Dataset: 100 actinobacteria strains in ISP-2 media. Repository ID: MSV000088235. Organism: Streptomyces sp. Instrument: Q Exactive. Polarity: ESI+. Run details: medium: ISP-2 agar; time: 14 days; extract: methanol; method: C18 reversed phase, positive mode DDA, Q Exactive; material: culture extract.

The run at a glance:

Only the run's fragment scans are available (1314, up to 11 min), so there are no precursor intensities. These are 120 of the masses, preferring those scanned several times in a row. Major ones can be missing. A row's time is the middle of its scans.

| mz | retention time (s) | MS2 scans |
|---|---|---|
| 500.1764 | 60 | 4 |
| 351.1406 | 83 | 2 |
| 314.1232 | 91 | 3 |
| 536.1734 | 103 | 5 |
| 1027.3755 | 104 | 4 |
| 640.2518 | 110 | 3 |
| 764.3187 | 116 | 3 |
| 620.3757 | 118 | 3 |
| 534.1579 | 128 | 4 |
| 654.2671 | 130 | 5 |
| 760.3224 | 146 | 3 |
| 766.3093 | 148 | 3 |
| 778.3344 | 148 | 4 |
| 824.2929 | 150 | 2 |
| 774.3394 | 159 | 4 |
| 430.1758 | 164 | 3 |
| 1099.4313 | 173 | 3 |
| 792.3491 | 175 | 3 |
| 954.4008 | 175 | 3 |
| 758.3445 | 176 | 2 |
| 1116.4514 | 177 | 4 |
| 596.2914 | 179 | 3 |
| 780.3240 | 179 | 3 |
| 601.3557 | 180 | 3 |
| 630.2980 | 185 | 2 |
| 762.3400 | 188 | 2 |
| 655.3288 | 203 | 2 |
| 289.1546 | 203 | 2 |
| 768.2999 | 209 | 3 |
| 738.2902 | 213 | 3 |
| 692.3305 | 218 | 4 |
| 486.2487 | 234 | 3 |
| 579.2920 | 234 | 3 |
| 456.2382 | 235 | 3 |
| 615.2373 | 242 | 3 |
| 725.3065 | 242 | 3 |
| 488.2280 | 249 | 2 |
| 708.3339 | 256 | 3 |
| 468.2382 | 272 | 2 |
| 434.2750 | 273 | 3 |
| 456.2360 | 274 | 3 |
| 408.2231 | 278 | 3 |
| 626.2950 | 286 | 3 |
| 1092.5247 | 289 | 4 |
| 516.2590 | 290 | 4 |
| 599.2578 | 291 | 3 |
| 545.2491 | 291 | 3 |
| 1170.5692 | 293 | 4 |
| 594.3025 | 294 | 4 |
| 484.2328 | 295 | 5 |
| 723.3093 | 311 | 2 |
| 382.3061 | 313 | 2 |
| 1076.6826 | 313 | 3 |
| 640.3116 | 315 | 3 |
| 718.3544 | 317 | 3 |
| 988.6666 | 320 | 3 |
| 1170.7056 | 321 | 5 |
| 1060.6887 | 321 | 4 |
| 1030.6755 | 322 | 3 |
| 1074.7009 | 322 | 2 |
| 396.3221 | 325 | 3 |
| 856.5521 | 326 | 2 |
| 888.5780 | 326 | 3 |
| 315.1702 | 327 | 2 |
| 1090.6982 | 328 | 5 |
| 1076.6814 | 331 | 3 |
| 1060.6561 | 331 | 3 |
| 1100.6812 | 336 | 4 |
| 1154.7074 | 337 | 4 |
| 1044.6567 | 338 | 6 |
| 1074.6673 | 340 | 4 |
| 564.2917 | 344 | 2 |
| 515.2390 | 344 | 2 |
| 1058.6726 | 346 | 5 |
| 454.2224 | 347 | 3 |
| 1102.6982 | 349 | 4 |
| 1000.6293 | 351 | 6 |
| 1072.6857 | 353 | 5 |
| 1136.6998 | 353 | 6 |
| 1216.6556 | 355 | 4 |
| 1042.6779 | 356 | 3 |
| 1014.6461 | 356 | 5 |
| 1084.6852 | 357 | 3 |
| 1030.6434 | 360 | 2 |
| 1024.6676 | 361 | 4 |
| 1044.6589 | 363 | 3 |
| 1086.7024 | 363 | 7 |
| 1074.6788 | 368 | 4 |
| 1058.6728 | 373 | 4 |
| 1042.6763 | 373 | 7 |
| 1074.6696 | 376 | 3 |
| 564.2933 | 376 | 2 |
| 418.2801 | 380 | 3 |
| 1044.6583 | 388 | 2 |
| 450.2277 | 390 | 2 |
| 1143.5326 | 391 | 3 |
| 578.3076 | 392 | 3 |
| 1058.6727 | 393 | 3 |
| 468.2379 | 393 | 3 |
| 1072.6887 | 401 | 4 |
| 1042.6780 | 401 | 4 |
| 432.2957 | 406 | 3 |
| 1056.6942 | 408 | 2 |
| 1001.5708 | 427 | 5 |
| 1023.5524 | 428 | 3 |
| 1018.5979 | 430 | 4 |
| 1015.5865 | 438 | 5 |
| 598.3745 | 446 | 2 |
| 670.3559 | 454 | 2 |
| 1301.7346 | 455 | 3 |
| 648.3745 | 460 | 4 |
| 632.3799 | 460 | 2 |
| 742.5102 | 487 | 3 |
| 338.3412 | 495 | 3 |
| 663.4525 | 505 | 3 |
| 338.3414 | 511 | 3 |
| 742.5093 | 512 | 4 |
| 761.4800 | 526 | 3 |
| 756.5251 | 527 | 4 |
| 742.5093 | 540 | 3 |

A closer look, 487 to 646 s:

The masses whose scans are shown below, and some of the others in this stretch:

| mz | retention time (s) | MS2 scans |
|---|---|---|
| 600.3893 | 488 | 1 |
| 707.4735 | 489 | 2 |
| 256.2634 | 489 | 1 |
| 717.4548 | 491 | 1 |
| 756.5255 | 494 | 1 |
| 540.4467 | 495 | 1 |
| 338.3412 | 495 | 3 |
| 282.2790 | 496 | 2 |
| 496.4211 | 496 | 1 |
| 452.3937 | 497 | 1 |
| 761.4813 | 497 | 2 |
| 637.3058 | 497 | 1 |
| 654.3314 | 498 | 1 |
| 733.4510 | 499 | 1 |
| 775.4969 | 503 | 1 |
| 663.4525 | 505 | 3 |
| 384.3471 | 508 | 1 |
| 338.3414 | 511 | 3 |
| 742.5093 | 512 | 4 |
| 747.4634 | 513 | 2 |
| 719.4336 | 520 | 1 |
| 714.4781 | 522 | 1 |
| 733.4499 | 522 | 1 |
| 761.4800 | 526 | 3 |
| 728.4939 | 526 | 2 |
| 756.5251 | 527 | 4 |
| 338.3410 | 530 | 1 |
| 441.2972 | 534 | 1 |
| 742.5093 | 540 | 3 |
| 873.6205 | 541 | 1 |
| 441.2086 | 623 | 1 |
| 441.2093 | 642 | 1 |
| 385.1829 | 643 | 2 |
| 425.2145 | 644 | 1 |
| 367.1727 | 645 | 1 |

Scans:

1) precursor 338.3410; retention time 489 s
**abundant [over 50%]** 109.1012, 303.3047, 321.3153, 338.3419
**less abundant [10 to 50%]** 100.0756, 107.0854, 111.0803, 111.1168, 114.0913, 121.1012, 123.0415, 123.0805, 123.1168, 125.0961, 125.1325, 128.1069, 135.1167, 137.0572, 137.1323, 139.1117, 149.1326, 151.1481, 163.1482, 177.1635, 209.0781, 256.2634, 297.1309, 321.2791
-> [M+H]+ of C22H43NO. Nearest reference: FA 22:1 amide; the fit is partial.
Assigned peaks: 338.3419: C22H44NO+ (precursor); 321.3153: C22H41O+ (loss of NH3); 303.3047: C22H39+ (loss of H2O + NH3); 177.1635: C13H21+; 163.1482: C12H19+; 149.1326: C11H17+; 139.1117: C9H15O+; 137.1323: C10H17+; 135.1167: C10H15+; 128.1069: C7H14NO+; 125.0961: C8H13O+; 123.1168: C9H15+; 121.1012: C9H13+; 114.0913: C6H12NO+; 111.1168: C8H15+; 109.1012: C8H13+; 107.0854: C8H11+; 100.0756: C5H10NO+

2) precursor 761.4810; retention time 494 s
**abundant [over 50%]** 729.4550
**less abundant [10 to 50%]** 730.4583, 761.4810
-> Ion C41H70NaO11+, likely [M+Na]+ of C41H70O11; structure open.
Assigned peaks: 761.4810: C41H70NaO11+ (precursor); 729.4550: C40H66NaO10+ (loss of CH4O)
Structure candidates for C41H70O11 [M+Na]+, most likely first: 6% COC1CC(CC2CCC(C)C(C(C)C(=O)O)O2)OC2(OC(C)(C3CCC(C)(C4OC(C5OC(CO)(OC)C(C)CC5C)CC4C)O3)CC2C)C1C; 4% COC1CC(CC(O)CCC(C)C=C(C)C(=O)O)OC2(OC(C)(C3CCC(C)(C4OC(C5OC(OC)(OC)C(C)CC5C)CC4C)O3)CC2C)C1C; 3% COC(=O)C(C)C1OC(CC2CC(OC)C(C)C3(O2)OC(C)(C2CCC(C)(C4OC(C5OC(O)(CO)C(C)CC5C)CC4C)O2)CC3C)CCC1C (in silico); 87% none of these

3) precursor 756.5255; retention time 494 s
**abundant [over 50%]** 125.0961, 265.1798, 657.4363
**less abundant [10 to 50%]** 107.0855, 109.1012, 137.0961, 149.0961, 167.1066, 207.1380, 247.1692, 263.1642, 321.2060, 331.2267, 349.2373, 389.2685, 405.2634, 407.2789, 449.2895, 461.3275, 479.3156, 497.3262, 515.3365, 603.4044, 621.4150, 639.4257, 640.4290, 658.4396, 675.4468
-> Appears at about the same time as scan 2, and the two masses fit one molecule, C41H70O11, as [M+Na]+ there and [M+NH4]+ here. [M+NH4]+ of C41H70O11; a weak lead is COCC1(O)OC(C2CC(C)C(C3(C)CCC(C4(C)CC(C)C5(OC(CC6CCC(C)C(C(C)C(=O)O)O6)CC(OC)C5C)O4)O3)O2)C(C)CC1C or something close to it.
Assigned peaks: 675.4468: C39H63O9+; 657.4363: C39H61O8+; 639.4257: C39H59O7+; 461.3275: C28H45O5+; 449.2895: C26H41O6+; 407.2789: C24H39O5+; 405.2634: C24H37O5+; 389.2685: C24H37O4+; 349.2373: C21H33O4+; 331.2267: C21H31O3+; 321.2060: C19H29O4+; 265.1798: C16H25O3+; 263.1642: C16H23O3+; 247.1692: C16H23O2+; 207.1380: C13H19O2+; 167.1066: C10H15O2+; 149.0961: C10H13O+; 137.0961: C9H13O+; 125.0961: C8H13O+; 109.1012: C8H13+; 107.0855: C8H11+

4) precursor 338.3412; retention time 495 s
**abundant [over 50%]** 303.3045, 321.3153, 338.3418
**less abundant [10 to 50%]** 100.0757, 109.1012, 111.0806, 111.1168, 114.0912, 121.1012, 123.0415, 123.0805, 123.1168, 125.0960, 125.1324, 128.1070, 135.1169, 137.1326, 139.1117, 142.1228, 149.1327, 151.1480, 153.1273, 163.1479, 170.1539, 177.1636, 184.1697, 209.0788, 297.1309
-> [M+H]+ of C22H43NO. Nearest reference: FA 22:1 amide; the fit is partial. The chain is known only by its carbons and double bonds.
Assigned peaks: 338.3418: C22H44NO+ (precursor); 321.3153: C22H41O+ (loss of NH3); 303.3045: C22H39+ (loss of H2O + NH3); 184.1697: C11H22NO+; 177.1636: C13H21+; 170.1539: C10H20NO+; 163.1479: C12H19+; 153.1273: C10H17O+; 149.1327: C11H17+; 142.1228: C8H16NO+; 139.1117: C9H15O+; 137.1326: C10H17+; 135.1169: C10H15+; 128.1070: C7H14NO+; 125.0960: C8H13O+; 123.1168: C9H15+; 121.1012: C9H13+; 114.0912: C6H12NO+; 111.1168: C8H15+; 109.1012: C8H13+; 100.0757: C5H10NO+

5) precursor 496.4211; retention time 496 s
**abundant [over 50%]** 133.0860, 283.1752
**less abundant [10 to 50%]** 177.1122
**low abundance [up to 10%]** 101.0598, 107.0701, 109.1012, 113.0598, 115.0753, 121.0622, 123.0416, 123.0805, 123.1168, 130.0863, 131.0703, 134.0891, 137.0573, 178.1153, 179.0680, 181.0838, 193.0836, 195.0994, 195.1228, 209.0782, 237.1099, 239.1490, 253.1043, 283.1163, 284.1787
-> Ion C26H58NO7+, likely [M+NH4]+ of C26H54O7; structure open.
Assigned peaks: 283.1752: C12H27O7+; 239.1490: C10H23O6+; 195.1228: C8H19O5+; 123.0805: C8H11O+
Structure candidates for C26H54O7 [M+NH4]+, most likely first: 43% 3,6,9,12,15,18-Hexaoxadotriacontan-1-ol, CCCCCCCCCCCCCCOCCOCCOCCOCCOCCOCCO; 7% CCCCCCCCCCCCC(C)OCCOCCOCCOCCOCCOCCO (in silico); 50% none of these

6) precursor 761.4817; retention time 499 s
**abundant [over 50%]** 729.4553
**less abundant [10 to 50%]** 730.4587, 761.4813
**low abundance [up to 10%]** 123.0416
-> Comes out with scan 3, and the two masses fit one molecule, C41H70O11, as [M+NH4]+ there and [M+Na]+ here. That would make the ion C41H70NaO11+.
Assigned peaks: 761.4813: C41H70NaO11+ (precursor); 729.4553: C40H66NaO10+ (loss of CH4O)
Structure candidates for C41H70O11 [M+Na]+, most likely first: 7% COC1CC(CC(O)CCC(C)C=C(C)C(=O)O)OC2(OC(C)(C3CCC(C)(C4OC(C5OC(OC)(OC)C(C)CC5C)CC4C)O3)CC2C)C1C; 6% COC1CC(CC2CCC(C)C(C(C)C(=O)O)O2)OC2(OC(C)(C3CCC(C)(C4OC(C5OC(CO)(OC)C(C)CC5C)CC4C)O3)CC2C)C1C; 3% COC(=O)C(C)C1OC(CC2CC(OC)C(C)C3(O2)OC(C)(C2CCC(C)(C4OC(C5OC(O)(CO)C(C)CC5C)CC4C)O2)CC3C)CCC1C (in silico); 84% none of these

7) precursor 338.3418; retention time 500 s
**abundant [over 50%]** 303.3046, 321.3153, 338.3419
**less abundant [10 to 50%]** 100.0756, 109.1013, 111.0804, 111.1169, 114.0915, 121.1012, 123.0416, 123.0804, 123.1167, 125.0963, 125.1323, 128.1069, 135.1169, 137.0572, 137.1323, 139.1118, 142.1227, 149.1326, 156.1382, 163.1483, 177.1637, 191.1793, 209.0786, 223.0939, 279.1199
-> [M+H]+ of C22H43NO. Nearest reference: FA 22:1 amide; the fit is partial.
Assigned peaks: 338.3419: C22H44NO+ (precursor); 321.3153: C22H41O+ (loss of NH3); 303.3046: C22H39+ (loss of H2O + NH3); 177.1637: C13H21+; 163.1483: C12H19+; 156.1382: C9H18NO+; 149.1326: C11H17+; 142.1227: C8H16NO+; 139.1118: C9H15O+; 137.1323: C10H17+; 135.1169: C10H15+; 128.1069: C7H14NO+; 125.0963: C8H13O+; 123.1167: C9H15+; 121.1012: C9H13+; 114.0915: C6H12NO+; 111.1169: C8H15+; 109.1013: C8H13+; 100.0756: C5H10NO+

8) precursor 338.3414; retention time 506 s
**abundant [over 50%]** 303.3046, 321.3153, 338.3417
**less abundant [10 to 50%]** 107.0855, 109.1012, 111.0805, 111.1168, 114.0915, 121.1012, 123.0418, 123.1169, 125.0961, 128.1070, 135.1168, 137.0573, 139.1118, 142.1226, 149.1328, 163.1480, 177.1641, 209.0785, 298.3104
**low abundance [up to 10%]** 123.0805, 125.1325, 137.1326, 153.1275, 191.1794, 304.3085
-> C22H43NO, [M+H]+: FA 22:1 amide or an isomer (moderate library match). Double-bond position and branching are not determined.
Assigned peaks: 338.3417: C22H44NO+ (precursor); 321.3153: C22H41O+ (loss of NH3); 303.3046: C22H39+ (loss of H2O + NH3); 177.1641: C13H21+; 163.1480: C12H19+; 153.1275: C10H17O+; 149.1328: C11H17+; 142.1226: C8H16NO+; 139.1118: C9H15O+; 137.1326: C10H17+; 135.1168: C10H15+; 128.1070: C7H14NO+; 125.1325: C9H17+; 123.1169: C9H15+; 121.1012: C9H13+; 114.0915: C6H12NO+; 111.1168: C8H15+; 109.1012: C8H13+

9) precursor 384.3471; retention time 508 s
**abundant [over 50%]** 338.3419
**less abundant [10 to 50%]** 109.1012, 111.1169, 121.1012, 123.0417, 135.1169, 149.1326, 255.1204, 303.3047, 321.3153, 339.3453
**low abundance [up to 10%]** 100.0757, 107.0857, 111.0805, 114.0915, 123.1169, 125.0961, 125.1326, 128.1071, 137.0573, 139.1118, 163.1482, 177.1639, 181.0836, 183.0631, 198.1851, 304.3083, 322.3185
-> Ion C23H46NO3+, likely [M+H]+ of C23H45NO3; structure open.
Assigned peaks: 338.3419: C22H44NO+ (loss of CH2O2); 321.3153: C22H41O+ (loss of CH5NO2); 303.3047: C22H39+; 198.1851: C12H24NO+; 177.1639: C13H21+; 163.1482: C12H19+; 149.1326: C11H17+; 139.1118: C9H15O+; 135.1169: C10H15+; 128.1071: C7H14NO+; 125.1326: C9H17+; 125.0961: C8H13O+; 123.1169: C9H15+; 121.1012: C9H13+; 114.0915: C6H12NO+; 111.1169: C8H15+; 111.0805: C7H11O+; 109.1012: C8H13+; 107.0857: C8H11+; 100.0757: C5H10NO+

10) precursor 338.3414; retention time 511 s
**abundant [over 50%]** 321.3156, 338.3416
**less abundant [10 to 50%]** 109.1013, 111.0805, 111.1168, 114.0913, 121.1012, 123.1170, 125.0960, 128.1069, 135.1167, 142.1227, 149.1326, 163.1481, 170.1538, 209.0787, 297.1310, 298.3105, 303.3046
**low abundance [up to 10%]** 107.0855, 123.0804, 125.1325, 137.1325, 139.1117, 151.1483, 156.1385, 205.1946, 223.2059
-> [M+H]+ of C22H43NO. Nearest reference: FA 22:1 amide; the fit is partial. Double-bond position and branching are not determined.
Assigned peaks: 338.3416: C22H44NO+ (precursor); 321.3156: C22H41O+ (loss of NH3); 303.3046: C22H39+ (loss of H2O + NH3); 223.2059: C15H27O+; 170.1538: C10H20NO+; 163.1481: C12H19+; 156.1385: C9H18NO+; 151.1483: C11H19+; 149.1326: C11H17+; 142.1227: C8H16NO+; 139.1117: C9H15O+; 137.1325: C10H17+; 135.1167: C10H15+; 128.1069: C7H14NO+; 125.1325: C9H17+; 123.1170: C9H15+; 121.1012: C9H13+; 114.0913: C6H12NO+; 111.1168: C8H15+; 109.1013: C8H13+

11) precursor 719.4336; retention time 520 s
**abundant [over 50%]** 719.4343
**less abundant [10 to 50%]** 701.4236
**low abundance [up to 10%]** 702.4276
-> Ion formula probably C38H64NaO11+.
Assigned peaks: 719.4343: C38H64NaO11+ (precursor); 701.4236: C38H62NaO10+ (loss of H2O)

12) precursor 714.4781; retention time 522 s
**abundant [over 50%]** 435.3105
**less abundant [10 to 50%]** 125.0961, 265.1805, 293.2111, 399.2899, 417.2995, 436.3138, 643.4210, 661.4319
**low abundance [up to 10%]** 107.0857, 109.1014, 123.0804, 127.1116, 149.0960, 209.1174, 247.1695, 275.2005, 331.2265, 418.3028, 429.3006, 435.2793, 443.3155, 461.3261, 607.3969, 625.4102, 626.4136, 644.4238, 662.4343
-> Ion C38H68NO11+, likely [M+NH4]+ of C38H64O11; structure open.
Assigned peaks: 661.4319: C38H61O9+ (loss of 2 H2O + NH3); 643.4210: C38H59O8+; 625.4102: C38H57O7+; 461.3261: C28H45O5+; 435.3105: C26H43O5+; 417.2995: C26H41O4+; 331.2265: C21H31O3+; 293.2111: C18H29O3+; 275.2005: C18H27O2+; 265.1805: C16H25O3+; 247.1695: C16H23O2+; 209.1174: C12H17O3+; 149.0960: C10H13O+; 125.0961: C8H13O+; 107.0857: C8H11+

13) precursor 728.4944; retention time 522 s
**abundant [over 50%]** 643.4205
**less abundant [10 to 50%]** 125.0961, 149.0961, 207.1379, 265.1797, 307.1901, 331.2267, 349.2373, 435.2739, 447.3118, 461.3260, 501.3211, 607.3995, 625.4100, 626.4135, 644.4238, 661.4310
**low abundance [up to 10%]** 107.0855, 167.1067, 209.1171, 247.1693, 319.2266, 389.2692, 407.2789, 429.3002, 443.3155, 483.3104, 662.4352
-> Ion C39H70NO11+, likely [M+NH4]+ of C39H66O11; structure open.
Assigned peaks: 661.4310: C38H61O9+; 643.4205: C38H59O8+; 625.4100: C38H57O7+; 461.3260: C28H45O5+; 447.3118: C27H43O5+; 435.2739: C25H39O6+; 407.2789: C24H39O5+; 389.2692: C24H37O4+; 349.2373: C21H33O4+; 331.2267: C21H31O3+; 319.2266: C20H31O3+; 307.1901: C18H27O4+; 265.1797: C16H25O3+; 247.1693: C16H23O2+; 209.1171: C12H17O3+; 207.1379: C13H19O2+; 167.1067: C10H15O2+; 149.0961: C10H13O+; 125.0961: C8H13O+; 107.0855: C8H11+

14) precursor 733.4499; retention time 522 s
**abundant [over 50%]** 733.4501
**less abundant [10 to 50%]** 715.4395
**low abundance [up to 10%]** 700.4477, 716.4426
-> Appears at about the same time as scan 13, and the two masses fit one molecule, C39H66O11, as [M+NH4]+ there and [M+Na]+ here. That would make the ion C39H66NaO11+.
Assigned peaks: 733.4501: C39H66NaO11+ (precursor); 715.4395: C39H64NaO10+ (loss of H2O)

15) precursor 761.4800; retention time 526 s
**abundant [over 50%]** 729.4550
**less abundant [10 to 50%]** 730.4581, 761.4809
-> Ion C41H70NaO11+, likely [M+Na]+ of C41H70O11; structure open.
Assigned peaks: 761.4809: C41H70NaO11+ (precursor); 729.4550: C40H66NaO10+ (loss of CH4O)
Structure candidates for C41H70O11 [M+Na]+, most likely first: 6% COC1CC(CC2CCC(C)C(C(C)C(=O)O)O2)OC2(OC(C)(C3CCC(C)(C4OC(C5OC(CO)(OC)C(C)CC5C)CC4C)O3)CC2C)C1C; 4% COC1CC(CC(O)CCC(C)C=C(C)C(=O)O)OC2(OC(C)(C3CCC(C)(C4OC(C5OC(OC)(OC)C(C)CC5C)CC4C)O3)CC2C)C1C; 3% COC(=O)C(C)C1OC(CC2CC(OC)C(C)C3(O2)OC(C)(C2CCC(C)(C4OC(C5OC(O)(CO)C(C)CC5C)CC4C)O2)CC3C)CCC1C (in silico); 87% none of these

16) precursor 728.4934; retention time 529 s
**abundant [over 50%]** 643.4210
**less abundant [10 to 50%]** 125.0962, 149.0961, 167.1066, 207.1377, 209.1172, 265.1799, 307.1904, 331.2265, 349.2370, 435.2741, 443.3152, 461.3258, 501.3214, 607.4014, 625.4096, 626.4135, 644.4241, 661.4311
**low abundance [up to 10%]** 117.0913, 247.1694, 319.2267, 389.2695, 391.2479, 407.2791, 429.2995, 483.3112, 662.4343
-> Ion C39H70NO11+, likely [M+NH4]+ of C39H66O11; structure open.
Assigned peaks: 661.4311: C38H61O9+; 643.4210: C38H59O8+; 625.4096: C38H57O7+; 461.3258: C28H45O5+; 435.2741: C25H39O6+; 407.2791: C24H39O5+; 391.2479: C23H35O5+; 389.2695: C24H37O4+; 349.2370: C21H33O4+; 331.2265: C21H31O3+; 319.2267: C20H31O3+; 307.1904: C18H27O4+; 265.1799: C16H25O3+; 247.1694: C16H23O2+; 209.1172: C12H17O3+; 207.1377: C13H19O2+; 167.1066: C10H15O2+; 149.0961: C10H13O+; 125.0962: C8H13O+; 117.0913: C6H13O2+

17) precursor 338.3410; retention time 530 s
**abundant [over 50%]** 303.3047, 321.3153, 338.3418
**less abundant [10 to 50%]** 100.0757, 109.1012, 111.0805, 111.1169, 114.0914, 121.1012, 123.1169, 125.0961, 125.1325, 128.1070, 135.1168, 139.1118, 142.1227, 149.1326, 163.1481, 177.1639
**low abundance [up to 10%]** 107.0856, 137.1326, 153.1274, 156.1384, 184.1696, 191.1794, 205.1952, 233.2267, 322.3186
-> Lipid FA 22:1 amide (C22H43NO, [M+H]+), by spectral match. The chain is known only by its carbons and double bonds.
Assigned peaks: 338.3418: C22H44NO+ (precursor); 321.3153: C22H41O+ (loss of NH3); 303.3047: C22H39+ (loss of H2O + NH3); 184.1696: C11H22NO+; 177.1639: C13H21+; 163.1481: C12H19+; 156.1384: C9H18NO+; 153.1274: C10H17O+; 149.1326: C11H17+; 142.1227: C8H16NO+; 139.1118: C9H15O+; 137.1326: C10H17+; 135.1168: C10H15+; 128.1070: C7H14NO+; 125.1325: C9H17+; 123.1169: C9H15+; 121.1012: C9H13+; 114.0914: C6H12NO+; 111.1169: C8H15+; 109.1012: C8H13+

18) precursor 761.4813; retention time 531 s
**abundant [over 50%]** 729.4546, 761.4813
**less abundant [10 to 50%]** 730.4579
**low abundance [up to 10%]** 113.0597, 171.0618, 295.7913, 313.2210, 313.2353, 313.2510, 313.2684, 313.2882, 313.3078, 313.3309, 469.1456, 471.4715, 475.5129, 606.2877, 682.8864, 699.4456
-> Ion formula probably C41H70NaO11+. A better scan would help confirm this.
Assigned peaks: 761.4813: C41H70NaO11+ (precursor); 729.4546: C40H66NaO10+ (loss of CH4O)

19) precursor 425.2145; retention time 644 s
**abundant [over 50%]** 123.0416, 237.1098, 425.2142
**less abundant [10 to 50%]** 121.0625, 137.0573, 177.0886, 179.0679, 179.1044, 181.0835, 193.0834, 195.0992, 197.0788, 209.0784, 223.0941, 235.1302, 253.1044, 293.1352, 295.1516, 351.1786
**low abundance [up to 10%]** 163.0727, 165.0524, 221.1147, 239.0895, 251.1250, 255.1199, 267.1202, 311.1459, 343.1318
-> Ion C20H34NaO8+, likely [M+Na]+ of C20H34O8; structure open.
Assigned peaks: 425.2142: C20H34NaO8+ (precursor); 311.1459: C14H24NaO6+; 295.1516: C14H24NaO5+; 293.1352: C14H22NaO5+; 267.1202: C12H20NaO5+; 255.1199: C11H20NaO5+; 253.1044: C11H18NaO5+; 251.1250: C12H20NaO4+; 239.0895: C10H16NaO5+; 237.1098: C11H18NaO4+; 235.1302: C12H20NaO3+; 223.0941: C10H16NaO4+; 221.1147: C11H18NaO3+; 209.0784: C9H14NaO4+; 197.0788: C8H14NaO4+; 195.0992: C9H16NaO3+; 193.0834: C9H14NaO3+; 181.0835: C8H14NaO3+; 179.1044: C9H16NaO2+; 179.0679: C8H12NaO3+; 177.0886: C9H14NaO2+; 165.0524: C7H10NaO3+; 163.0727: C8H12NaO2+; 137.0573: C6H10NaO2+; 123.0416: C5H8NaO2+; 121.0625: C6H10NaO+

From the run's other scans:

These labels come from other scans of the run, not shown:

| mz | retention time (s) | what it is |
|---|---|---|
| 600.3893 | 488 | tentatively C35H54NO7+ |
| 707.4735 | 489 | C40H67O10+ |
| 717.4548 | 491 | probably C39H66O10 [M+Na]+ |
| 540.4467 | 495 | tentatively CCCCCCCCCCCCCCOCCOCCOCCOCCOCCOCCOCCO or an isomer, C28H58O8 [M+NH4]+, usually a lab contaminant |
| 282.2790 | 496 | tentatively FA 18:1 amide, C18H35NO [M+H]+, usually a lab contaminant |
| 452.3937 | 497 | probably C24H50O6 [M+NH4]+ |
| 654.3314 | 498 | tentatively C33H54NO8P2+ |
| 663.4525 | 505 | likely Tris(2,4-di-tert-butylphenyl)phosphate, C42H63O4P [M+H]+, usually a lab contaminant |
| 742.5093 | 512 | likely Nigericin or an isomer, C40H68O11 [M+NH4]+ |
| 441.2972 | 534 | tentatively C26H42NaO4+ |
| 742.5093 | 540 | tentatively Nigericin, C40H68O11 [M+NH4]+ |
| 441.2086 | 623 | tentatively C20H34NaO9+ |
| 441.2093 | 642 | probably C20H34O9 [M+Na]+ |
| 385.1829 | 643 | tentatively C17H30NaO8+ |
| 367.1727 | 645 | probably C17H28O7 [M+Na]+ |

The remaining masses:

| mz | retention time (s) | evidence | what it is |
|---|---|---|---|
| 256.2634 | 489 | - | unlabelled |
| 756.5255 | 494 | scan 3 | tentatively COCC1(O)OC(C2CC(C)C(C3(C)CCC(C4(C)CC(C)C5(OC(CC6CCC(C)C(C(C)C(=O)O)O6)CC(OC)C5C)O4)O3)O2)C(C)CC1C or an isomer, C41H70O11 [M+NH4]+ |
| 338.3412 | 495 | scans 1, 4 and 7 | tentatively FA 22:1 amide or an isomer, C22H43NO [M+H]+, usually a lab contaminant |
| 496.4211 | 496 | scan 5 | probably C26H54O7 [M+NH4]+ |
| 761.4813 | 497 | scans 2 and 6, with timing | probably [M+Na]+ of the molecule that gives 756.5255 (C41H70O11) |
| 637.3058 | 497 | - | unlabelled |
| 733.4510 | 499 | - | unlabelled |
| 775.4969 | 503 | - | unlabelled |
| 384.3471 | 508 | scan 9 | probably C23H45NO3 [M+H]+ |
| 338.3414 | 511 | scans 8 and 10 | tentatively FA 22:1 amide or an isomer, C22H43NO [M+H]+, usually a lab contaminant |
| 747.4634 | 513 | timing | probably [M+Na]+ of the molecule that gives 742.5093 (likely Nigericin or an isomer) |
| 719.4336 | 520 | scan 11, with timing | probably [M+Na]+ of the molecule that gives 714.4781 (C38H64O11) |
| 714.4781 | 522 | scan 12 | probably C38H64O11 [M+NH4]+ |
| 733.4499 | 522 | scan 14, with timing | probably [M+Na]+ of the molecule that gives 728.4939 (C39H66O11) |
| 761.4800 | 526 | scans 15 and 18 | probably C41H70O11 [M+Na]+ |
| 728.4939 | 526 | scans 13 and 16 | probably C39H66O11 [M+NH4]+ |
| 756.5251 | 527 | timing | probably [M+NH4]+ of the molecule that gives 761.4800 (C41H70O11) |
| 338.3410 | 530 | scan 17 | putatively FA 22:1 amide, C22H43NO [M+H]+, usually a lab contaminant |
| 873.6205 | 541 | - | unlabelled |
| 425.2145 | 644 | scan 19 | probably C20H34O8 [M+Na]+ |

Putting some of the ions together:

- At 494 s, 2 masses probably come from one molecule, tentatively COCC1(O)OC(C2CC(C)C(C3(C)CCC(C4(C)CC(C)C5(OC(CC6CCC(C)C(C(C)C(=O)O)O6)CC(OC)C5C)O4)O3)O2)C(C)CC1C or an isomer (C41H70O11): 756.5255 [M+NH4]+ and 761.4813 [M+Na]+.
- At 512 s, 2 masses probably come from one molecule, likely Nigericin or an isomer (C40H68O11): 742.5093 [M+NH4]+ and 747.4634 [M+Na]+.
- At 522 s, 2 masses probably come from one molecule, C38H64O11: 714.4781 [M+NH4]+ and 719.4336 [M+Na]+.
- At 526 s, 2 masses probably come from one molecule, C41H70O11: 761.4800 [M+Na]+ and 756.5251 [M+NH4]+.
- At 526 s, 2 masses probably come from one molecule, C39H66O11: 728.4939 [M+NH4]+ and 733.4499 [M+Na]+.